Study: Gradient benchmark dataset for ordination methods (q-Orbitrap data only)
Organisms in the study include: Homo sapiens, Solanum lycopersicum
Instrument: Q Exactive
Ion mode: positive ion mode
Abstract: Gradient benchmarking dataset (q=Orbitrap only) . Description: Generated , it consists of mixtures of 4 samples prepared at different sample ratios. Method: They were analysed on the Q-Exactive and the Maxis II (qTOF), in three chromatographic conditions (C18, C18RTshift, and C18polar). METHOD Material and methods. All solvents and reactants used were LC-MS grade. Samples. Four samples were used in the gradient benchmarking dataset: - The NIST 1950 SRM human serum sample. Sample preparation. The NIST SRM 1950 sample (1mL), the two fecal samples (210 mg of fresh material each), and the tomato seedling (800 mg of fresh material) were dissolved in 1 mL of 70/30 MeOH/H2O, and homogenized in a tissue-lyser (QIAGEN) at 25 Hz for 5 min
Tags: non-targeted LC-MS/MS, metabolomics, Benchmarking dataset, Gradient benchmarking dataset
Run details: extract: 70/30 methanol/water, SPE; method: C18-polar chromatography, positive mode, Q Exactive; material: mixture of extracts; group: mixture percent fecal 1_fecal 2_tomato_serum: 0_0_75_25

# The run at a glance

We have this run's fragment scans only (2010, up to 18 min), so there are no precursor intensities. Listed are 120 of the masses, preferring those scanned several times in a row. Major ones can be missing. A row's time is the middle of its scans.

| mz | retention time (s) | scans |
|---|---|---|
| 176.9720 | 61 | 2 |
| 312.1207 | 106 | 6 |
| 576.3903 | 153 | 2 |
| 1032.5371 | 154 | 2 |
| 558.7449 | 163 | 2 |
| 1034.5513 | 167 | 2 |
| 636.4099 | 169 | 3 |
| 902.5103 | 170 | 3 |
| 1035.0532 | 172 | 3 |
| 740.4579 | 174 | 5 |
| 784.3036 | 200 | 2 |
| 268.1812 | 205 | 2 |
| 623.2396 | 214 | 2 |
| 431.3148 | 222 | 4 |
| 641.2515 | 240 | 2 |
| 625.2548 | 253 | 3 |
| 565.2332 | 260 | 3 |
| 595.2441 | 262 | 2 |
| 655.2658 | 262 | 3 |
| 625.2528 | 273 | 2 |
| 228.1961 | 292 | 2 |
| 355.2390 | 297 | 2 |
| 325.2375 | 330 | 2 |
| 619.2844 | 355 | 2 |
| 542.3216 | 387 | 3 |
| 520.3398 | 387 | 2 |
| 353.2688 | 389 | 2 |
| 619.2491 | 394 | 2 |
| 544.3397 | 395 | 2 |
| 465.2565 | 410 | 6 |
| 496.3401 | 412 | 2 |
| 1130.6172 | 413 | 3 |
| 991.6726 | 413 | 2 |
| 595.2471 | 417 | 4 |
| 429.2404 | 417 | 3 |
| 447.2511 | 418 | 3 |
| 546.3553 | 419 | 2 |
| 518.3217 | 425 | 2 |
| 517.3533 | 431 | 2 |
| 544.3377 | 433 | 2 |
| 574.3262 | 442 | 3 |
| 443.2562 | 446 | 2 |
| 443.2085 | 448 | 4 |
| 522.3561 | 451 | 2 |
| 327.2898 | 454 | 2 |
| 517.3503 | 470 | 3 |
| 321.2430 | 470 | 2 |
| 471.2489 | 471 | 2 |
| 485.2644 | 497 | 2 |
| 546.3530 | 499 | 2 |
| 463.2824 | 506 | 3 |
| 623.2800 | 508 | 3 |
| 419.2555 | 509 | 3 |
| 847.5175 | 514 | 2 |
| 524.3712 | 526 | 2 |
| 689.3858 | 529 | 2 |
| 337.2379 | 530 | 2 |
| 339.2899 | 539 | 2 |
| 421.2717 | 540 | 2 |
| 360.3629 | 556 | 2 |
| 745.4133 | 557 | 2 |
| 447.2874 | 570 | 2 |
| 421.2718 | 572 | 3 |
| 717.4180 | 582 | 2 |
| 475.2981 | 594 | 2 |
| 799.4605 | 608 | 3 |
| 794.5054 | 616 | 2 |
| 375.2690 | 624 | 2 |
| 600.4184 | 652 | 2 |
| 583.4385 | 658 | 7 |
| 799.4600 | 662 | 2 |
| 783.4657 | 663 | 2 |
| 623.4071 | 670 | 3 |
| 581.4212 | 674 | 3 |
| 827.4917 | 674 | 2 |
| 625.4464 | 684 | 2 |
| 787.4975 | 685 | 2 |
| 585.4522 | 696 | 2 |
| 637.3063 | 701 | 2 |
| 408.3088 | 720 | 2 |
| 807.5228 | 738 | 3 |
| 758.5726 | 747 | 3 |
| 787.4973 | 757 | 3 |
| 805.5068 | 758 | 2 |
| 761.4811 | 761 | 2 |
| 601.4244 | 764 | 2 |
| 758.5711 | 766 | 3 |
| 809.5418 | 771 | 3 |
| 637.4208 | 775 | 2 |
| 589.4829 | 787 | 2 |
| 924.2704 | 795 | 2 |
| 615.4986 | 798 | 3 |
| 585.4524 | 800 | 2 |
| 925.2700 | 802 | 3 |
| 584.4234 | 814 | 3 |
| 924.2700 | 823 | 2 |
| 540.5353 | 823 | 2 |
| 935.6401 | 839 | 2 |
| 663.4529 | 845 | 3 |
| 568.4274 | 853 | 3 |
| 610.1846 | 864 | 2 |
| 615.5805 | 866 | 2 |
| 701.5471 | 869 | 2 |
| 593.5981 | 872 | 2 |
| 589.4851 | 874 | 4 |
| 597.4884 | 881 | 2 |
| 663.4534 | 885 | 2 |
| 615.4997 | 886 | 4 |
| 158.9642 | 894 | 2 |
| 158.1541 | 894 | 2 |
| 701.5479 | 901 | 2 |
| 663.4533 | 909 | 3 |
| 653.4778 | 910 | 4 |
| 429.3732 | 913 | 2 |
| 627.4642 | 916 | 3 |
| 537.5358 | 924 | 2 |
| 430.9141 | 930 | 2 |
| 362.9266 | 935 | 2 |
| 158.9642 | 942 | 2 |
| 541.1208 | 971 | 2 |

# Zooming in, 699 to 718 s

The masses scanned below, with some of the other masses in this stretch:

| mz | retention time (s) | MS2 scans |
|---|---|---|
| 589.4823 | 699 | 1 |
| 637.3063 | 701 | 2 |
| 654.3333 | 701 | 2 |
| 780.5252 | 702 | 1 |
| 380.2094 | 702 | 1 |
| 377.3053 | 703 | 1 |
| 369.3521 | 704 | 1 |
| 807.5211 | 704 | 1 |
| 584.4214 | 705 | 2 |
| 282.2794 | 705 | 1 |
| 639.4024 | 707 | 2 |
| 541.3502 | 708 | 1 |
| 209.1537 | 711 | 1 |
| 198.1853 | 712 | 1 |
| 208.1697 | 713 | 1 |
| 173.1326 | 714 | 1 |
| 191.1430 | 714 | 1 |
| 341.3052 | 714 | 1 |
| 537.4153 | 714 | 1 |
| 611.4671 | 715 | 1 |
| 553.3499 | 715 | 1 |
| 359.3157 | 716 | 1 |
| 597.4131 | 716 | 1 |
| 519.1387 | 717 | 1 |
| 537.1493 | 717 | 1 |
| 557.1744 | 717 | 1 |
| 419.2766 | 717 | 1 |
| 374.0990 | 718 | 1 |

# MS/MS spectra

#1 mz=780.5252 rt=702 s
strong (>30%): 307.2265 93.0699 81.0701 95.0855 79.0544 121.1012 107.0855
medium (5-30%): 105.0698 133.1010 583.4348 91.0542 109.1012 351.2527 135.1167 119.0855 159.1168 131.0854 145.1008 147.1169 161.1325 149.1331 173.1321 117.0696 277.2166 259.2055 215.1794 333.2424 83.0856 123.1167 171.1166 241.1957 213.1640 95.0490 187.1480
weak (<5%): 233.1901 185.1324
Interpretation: Small ions: 173.1321 C13H17+, 171.1166 C13H15+, 161.1325 C12H17+, 159.1168 C12H15+, 147.1169 C11H15+, 145.1008 C11H13+, 135.1167 C10H15+, 133.1010 C10H13+, 131.0854 C10H11+, 123.1167 C9H15+, 119.0855 C9H11+, 117.0696 C9H9+, 109.1012 C8H13+, 107.0855 C8H11+, 105.0698 C8H9+, 95.0855 C7H11+, 95.0490 C6H7O+, 93.0699 C7H9+, 91.0542 C7H7+, 83.0856 C6H11+, 81.0701 C6H9+, 79.0544 C6H7+. Possible markers: 91.0542 (benzyl or tropylium).

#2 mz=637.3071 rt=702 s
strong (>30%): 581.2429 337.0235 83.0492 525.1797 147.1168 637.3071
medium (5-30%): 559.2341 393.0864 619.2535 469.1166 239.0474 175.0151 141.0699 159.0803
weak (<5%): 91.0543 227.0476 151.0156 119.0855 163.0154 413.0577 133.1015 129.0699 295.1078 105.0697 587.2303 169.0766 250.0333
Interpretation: Tentative composition C33H51O8P2+.
Candidates for C33H50O8P2 [M+H]+, with the chance of each:
  CC(C)(C)c1ccc(OP2(=O)OCC3(CO2)COP(=O)(Oc2ccc(C(C)(C)C)cc2C(C)(C)C)OC3)c(C(C)(C)C)c1, p=0.30
  something else, p=0.70
Peak formulas, by exact mass:
  637.3071: C33H51O8P2+ precursor
  581.2429: C29H43O8P2+
  525.1797: C25H35O8P2+
  469.1166: C21H27O8P2+
  393.0864: C15H23O8P2+
  337.0235: C11H15O8P2+
  239.0474: C11H12O4P+
  227.0476: C10H12O4P+
  175.0151: C6H8O4P+
  159.0803: C11H11O+
  147.1168: C11H15+
  141.0699: C11H9+
  91.0543: C7H7+
  83.0492: C5H7O+

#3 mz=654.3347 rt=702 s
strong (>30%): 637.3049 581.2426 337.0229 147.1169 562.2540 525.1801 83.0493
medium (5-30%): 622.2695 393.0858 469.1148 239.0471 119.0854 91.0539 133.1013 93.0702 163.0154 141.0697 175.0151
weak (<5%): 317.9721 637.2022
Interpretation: Tentative composition C33H54NO8P2+.
Candidates for C33H50O8P2 [M+NH4]+, with the chance of each:
  CC(C)(C)c1ccc(OP2(=O)OCC3(CO2)COP(=O)(Oc2ccc(C(C)(C)C)cc2C(C)(C)C)OC3)c(C(C)(C)C)c1, p=0.31
  something else, p=0.69
Peak formulas, by exact mass:
  637.3049: C33H51O8P2+
  581.2426: C29H43O8P2+
  525.1801: C25H35O8P2+
  393.0858: C15H23O8P2+
  337.0229: C11H15O8P2+
  239.0471: C11H12O4P+
  175.0151: C6H8O4P+
  163.0154: C5H8O4P+
  147.1169: C11H15+
  141.0697: C11H9+
  133.1013: C10H13+
  119.0854: C9H11+
  93.0702: C7H9+
  91.0539: C7H7+
  83.0493: C5H7O+

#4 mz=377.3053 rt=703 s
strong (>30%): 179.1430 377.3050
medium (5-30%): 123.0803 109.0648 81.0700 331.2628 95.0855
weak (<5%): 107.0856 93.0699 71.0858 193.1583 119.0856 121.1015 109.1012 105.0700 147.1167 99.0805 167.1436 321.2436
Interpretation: Ion formula C24H41O3+; adduct and structure open. Class: Fatty Acyls.
Peak formulas, by exact mass:
  377.3050: C24H41O3+ precursor
  331.2628: C22H35O2+
  179.1430: C12H19O+
  123.0803: C8H11O+
  109.0648: C7H9O+
  95.0855: C7H11+
  81.0700: C6H9+

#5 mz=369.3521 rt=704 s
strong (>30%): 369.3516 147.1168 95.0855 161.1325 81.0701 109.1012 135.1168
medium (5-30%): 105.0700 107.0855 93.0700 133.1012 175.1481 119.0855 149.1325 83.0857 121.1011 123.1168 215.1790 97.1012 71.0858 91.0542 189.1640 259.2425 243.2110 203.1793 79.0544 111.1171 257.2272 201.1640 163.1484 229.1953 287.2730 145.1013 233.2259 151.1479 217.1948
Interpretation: Ion formula C27H45+; adduct and structure open. Class: Steroids and steroid derivatives.
Peak formulas, by exact mass:
  369.3516: C27H45+ precursor
  287.2730: C21H35+
  259.2425: C19H31+
  257.2272: C19H29+
  243.2110: C18H27+
  233.2259: C17H29+
  229.1953: C17H25+
  217.1948: C16H25+
  215.1790: C16H23+
  203.1793: C15H23+
  201.1640: C15H21+
  189.1640: C14H21+
  175.1481: C13H19+
  163.1484: C12H19+
  161.1325: C12H17+
  151.1479: C11H19+
  149.1325: C11H17+
  147.1168: C11H15+
  145.1013: C11H13+
  135.1168: C10H15+
  133.1012: C10H13+
  123.1168: C9H15+
  119.0855: C9H11+
  111.1171: C8H15+
  109.1012: C8H13+
  107.0855: C8H11+
  105.0700: C8H9+
  97.1012: C7H13+
  95.0855: C7H11+
  93.0700: C7H9+
  91.0542: C7H7+
  83.0857: C6H11+
  81.0701: C6H9+
  79.0544: C6H7+
  71.0858: C5H11+

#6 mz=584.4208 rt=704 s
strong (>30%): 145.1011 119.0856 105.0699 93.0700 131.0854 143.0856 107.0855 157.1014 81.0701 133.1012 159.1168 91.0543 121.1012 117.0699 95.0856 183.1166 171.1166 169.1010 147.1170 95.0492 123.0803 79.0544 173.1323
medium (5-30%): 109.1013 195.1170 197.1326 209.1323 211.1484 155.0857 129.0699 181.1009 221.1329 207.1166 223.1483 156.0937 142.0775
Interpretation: Small ions: 173.1323 C13H17+, 171.1166 C13H15+, 169.1010 C13H13+, 159.1168 C12H15+, 157.1014 C12H13+, 155.0857 C12H11+, 147.1170 C11H15+, 145.1011 C11H13+, 143.0856 C11H11+, 133.1012 C10H13+, 131.0854 C10H11+, 129.0699 C10H9+, 123.0803 C8H11O+, 119.0856 C9H11+, 117.0699 C9H9+, 109.1013 C8H13+, 107.0855 C8H11+, 105.0699 C8H9+, 95.0856 C7H11+, 95.0492 C6H7O+, 93.0700 C7H9+, 91.0543 C7H7+, 81.0701 C6H9+, 79.0544 C6H7+. Possible markers: 91.0543 (benzyl or tropylium). Formula candidates: C38H54N3O2+ 0.22.

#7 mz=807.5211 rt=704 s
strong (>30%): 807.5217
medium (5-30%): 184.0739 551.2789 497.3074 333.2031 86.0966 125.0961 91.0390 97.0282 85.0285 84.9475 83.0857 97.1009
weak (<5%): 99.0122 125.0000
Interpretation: Small ions: 125.0961 C8H13O+, 97.1009 C7H13+, 97.0282 C5H5O2+, 91.0390 C3H7O3+, 86.0966 C5H12N+, 85.0285 C4H5O2+, 83.0857 C6H11+.

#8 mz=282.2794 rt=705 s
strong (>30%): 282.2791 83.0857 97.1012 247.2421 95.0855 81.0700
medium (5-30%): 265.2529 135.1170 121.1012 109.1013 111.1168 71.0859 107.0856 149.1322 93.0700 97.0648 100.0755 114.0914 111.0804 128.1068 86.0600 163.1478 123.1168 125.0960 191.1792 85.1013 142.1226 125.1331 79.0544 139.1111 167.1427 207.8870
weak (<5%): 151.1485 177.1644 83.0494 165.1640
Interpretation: A weak lead: FA 18:1 amide, C18H35NO, [M+H]+.
Peak formulas, by exact mass:
  282.2791: C18H36NO+ precursor
  265.2529: C18H33O+
  247.2421: C18H31+
  167.1427: C11H19O+
  165.1640: C12H21+
  151.1485: C11H19+
  149.1322: C11H17+
  142.1226: C8H16NO+
  139.1111: C9H15O+
  135.1170: C10H15+
  128.1068: C7H14NO+
  125.1331: C9H17+
  125.0960: C8H13O+
  123.1168: C9H15+
  114.0914: C6H12NO+
  111.1168: C8H15+
  111.0804: C7H11O+
  109.1013: C8H13+
  107.0856: C8H11+
  100.0755: C5H10NO+
  97.1012: C7H13+
  97.0648: C6H9O+
  95.0855: C7H11+
  93.0700: C7H9+
  86.0600: C4H8NO+
  85.1013: C6H13+
  83.0857: C6H11+
  83.0494: C5H7O+
  81.0700: C6H9+
  79.0544: C6H7+
  71.0859: C5H11+

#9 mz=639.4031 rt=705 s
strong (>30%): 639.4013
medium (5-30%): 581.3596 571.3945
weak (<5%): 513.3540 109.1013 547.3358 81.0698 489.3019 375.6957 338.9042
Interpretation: Small ions: 109.1013 C8H13+, 81.0698 C6H9+.

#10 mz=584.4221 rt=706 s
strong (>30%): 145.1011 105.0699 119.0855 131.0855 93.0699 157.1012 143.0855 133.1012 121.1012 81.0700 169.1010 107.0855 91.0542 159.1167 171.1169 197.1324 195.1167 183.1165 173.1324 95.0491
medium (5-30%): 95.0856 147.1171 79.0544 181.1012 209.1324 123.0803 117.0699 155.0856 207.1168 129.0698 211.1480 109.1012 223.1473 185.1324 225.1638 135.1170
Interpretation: Small ions: 173.1324 C13H17+, 171.1169 C13H15+, 169.1010 C13H13+, 159.1167 C12H15+, 157.1012 C12H13+, 155.0856 C12H11+, 147.1171 C11H15+, 145.1011 C11H13+, 143.0855 C11H11+, 135.1170 C10H15+, 133.1012 C10H13+, 131.0855 C10H11+, 129.0698 C10H9+, 123.0803 C8H11O+, 119.0855 C9H11+, 117.0699 C9H9+, 109.1012 C8H13+, 107.0855 C8H11+, 105.0699 C8H9+, 95.0856 C7H11+, 95.0491 C6H7O+, 93.0699 C7H9+, 91.0542 C7H7+, 81.0700 C6H9+, 79.0544 C6H7+. Possible markers: 91.0542 (benzyl or tropylium). Formula candidates: C38H54N3O2+ 0.24.

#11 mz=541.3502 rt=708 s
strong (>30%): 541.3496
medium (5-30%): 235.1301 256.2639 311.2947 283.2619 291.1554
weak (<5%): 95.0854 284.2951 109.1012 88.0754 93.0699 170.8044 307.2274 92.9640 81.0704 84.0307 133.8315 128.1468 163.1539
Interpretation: Tentative composition C31H50NaO6+.

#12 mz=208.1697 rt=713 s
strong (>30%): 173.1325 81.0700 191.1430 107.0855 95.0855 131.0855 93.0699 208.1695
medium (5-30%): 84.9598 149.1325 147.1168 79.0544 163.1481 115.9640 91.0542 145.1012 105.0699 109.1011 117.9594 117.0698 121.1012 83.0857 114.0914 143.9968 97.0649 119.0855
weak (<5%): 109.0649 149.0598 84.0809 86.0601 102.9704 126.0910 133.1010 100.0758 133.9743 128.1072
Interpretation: Ion formula C13H22NO+; adduct and structure open.
Peak formulas, by exact mass:
  208.1695: C13H22NO+ precursor
  191.1430: C13H19O+
  173.1325: C13H17+
  163.1481: C12H19+
  149.1325: C11H17+
  147.1168: C11H15+
  145.1012: C11H13+
  131.0855: C10H11+
  119.0855: C9H11+
  114.0914: C6H12NO+
  109.1011: C8H13+
  109.0649: C7H9O+
  107.0855: C8H11+
  105.0699: C8H9+
  97.0649: C6H9O+
  95.0855: C7H11+
  93.0699: C7H9+
  91.0542: C7H7+
  84.0809: C5H10N+
  83.0857: C6H11+
  81.0700: C6H9+
  79.0544: C6H7+

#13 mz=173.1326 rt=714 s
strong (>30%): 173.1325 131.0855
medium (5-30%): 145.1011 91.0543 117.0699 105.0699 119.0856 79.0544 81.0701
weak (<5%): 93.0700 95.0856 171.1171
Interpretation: Ion formula C13H17+; adduct and structure open.
Peak formulas, by exact mass:
  173.1325: C13H17+ precursor
  145.1011: C11H13+
  131.0855: C10H11+
  119.0856: C9H11+
  117.0699: C9H9+
  105.0699: C8H9+
  93.0700: C7H9+
  91.0543: C7H7+
  81.0701: C6H9+
  79.0544: C6H7+

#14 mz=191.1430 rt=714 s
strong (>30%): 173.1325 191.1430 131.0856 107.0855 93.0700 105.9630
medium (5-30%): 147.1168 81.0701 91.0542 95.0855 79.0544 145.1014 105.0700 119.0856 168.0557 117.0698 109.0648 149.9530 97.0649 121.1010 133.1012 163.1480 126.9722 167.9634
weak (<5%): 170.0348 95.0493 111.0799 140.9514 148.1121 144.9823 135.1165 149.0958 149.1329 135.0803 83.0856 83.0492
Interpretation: Ion formula C13H19O+; adduct and structure open.
Peak formulas, by exact mass:
  191.1430: C13H19O+ precursor
  173.1325: C13H17+
  163.1480: C12H19+
  147.1168: C11H15+
  145.1014: C11H13+
  133.1012: C10H13+
  131.0856: C10H11+
  119.0856: C9H11+
  117.0698: C9H9+
  111.0799: C7H11O+
  109.0648: C7H9O+
  107.0855: C8H11+
  105.0700: C8H9+
  97.0649: C6H9O+
  95.0855: C7H11+
  95.0493: C6H7O+
  93.0700: C7H9+
  91.0542: C7H7+
  81.0701: C6H9+
  79.0544: C6H7+

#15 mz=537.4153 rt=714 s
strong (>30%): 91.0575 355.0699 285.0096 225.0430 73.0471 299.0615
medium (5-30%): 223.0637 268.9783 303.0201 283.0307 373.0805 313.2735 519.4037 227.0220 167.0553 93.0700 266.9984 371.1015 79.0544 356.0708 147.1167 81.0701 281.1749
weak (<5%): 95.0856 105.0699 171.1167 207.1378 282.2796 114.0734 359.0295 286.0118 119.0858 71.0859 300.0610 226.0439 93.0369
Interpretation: Small ions: 147.1167 C11H15+, 93.0700 C7H9+, 81.0701 C6H9+, 79.0544 C6H7+.

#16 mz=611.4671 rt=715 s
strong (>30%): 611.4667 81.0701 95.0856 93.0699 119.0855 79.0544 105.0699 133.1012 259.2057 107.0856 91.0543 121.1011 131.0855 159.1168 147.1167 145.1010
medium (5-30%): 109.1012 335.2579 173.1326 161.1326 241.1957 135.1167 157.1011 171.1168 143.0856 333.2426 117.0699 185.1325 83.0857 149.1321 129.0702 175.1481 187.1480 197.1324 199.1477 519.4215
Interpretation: Ion formula C39H63O5+; adduct and structure open.
Peak formulas, by exact mass:
  611.4667: C39H63O5+ precursor
  519.4215: C36H55O2+
  335.2579: C21H35O3+
  333.2426: C21H33O3+
  259.2057: C18H27O+
  241.1957: C18H25+
  199.1477: C15H19+
  197.1324: C15H17+
  187.1480: C14H19+
  185.1325: C14H17+
  175.1481: C13H19+
  173.1326: C13H17+
  171.1168: C13H15+
  161.1326: C12H17+
  159.1168: C12H15+
  157.1011: C12H13+
  149.1321: C11H17+
  147.1167: C11H15+
  145.1010: C11H13+
  143.0856: C11H11+
  135.1167: C10H15+
  133.1012: C10H13+
  131.0855: C10H11+
  129.0702: C10H9+
  119.0855: C9H11+
  117.0699: C9H9+
  109.1012: C8H13+
  107.0856: C8H11+
  105.0699: C8H9+
  95.0856: C7H11+
  93.0699: C7H9+
  91.0543: C7H7+
  83.0857: C6H11+
  81.0701: C6H9+
  79.0544: C6H7+

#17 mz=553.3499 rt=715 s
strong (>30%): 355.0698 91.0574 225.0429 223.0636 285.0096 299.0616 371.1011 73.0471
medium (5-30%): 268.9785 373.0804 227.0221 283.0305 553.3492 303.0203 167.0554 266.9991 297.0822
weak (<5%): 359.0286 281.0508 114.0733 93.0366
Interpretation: Reads as siloxane background ion.

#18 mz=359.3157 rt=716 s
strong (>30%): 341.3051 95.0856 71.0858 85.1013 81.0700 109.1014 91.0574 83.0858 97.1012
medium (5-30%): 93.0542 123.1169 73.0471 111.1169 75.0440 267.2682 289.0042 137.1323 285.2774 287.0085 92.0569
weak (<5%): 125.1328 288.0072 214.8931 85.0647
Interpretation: Level 3: C21H42O4 | [M+H]+ | MG 18:0 or isomer. The spectrum gives chain length, not branching or attachment site. Belongs to monoacylglycerol.
Peak formulas, by exact mass:
  341.3051: C21H41O3+
  267.2682: C18H35O+
  137.1323: C10H17+
  125.1328: C9H17+
  123.1169: C9H15+
  111.1169: C8H15+
  109.1014: C8H13+
  97.1012: C7H13+
  95.0856: C7H11+
  85.1013: C6H13+
  85.0647: C5H9O+
  83.0858: C6H11+
  81.0700: C6H9+
  75.0440: C3H7O2+
  71.0858: C5H11+

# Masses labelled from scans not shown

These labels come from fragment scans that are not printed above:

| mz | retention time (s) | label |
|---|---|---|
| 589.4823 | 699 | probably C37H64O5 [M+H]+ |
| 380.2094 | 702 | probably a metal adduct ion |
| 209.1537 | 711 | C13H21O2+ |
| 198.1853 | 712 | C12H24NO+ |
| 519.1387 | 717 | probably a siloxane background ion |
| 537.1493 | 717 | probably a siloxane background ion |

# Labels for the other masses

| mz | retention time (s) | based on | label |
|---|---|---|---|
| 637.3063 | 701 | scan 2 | tentatively C33H51O8P2+ |
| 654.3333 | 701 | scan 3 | tentatively C33H54NO8P2+ |
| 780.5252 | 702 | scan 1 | no label |
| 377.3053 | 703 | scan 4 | C24H41O3+ |
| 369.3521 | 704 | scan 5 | C27H45+ |
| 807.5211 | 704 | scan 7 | no label |
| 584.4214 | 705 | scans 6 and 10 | no label |
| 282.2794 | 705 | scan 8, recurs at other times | tentatively FA 18:1 amide, C18H35NO [M+H]+, usually a lab contaminant (perhaps background, or a peak's tail) |
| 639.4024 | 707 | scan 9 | no label |
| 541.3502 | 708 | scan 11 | tentatively C31H50NaO6+ |
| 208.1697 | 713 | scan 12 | C13H22NO+ |
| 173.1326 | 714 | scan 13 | C13H17+ |
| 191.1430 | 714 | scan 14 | C13H19O+ |
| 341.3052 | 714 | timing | probably [M+H-H2O]+ of the molecule that gives 359.3157 (tentatively MG 18:0 or an isomer) |
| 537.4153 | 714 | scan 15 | no label |
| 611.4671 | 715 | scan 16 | C39H63O5+ |
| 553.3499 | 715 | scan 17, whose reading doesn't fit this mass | no label |
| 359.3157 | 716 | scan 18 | tentatively MG 18:0 or an isomer, C21H42O4 [M+H]+ |
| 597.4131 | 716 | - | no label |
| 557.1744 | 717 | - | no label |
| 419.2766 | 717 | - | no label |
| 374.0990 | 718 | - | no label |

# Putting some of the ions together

- At 716 s, 2 masses probably come from one molecule, tentatively MG 18:0 or an isomer (C21H42O4): 359.3157 [M+H]+ and 341.3052 [M+H-H2O]+.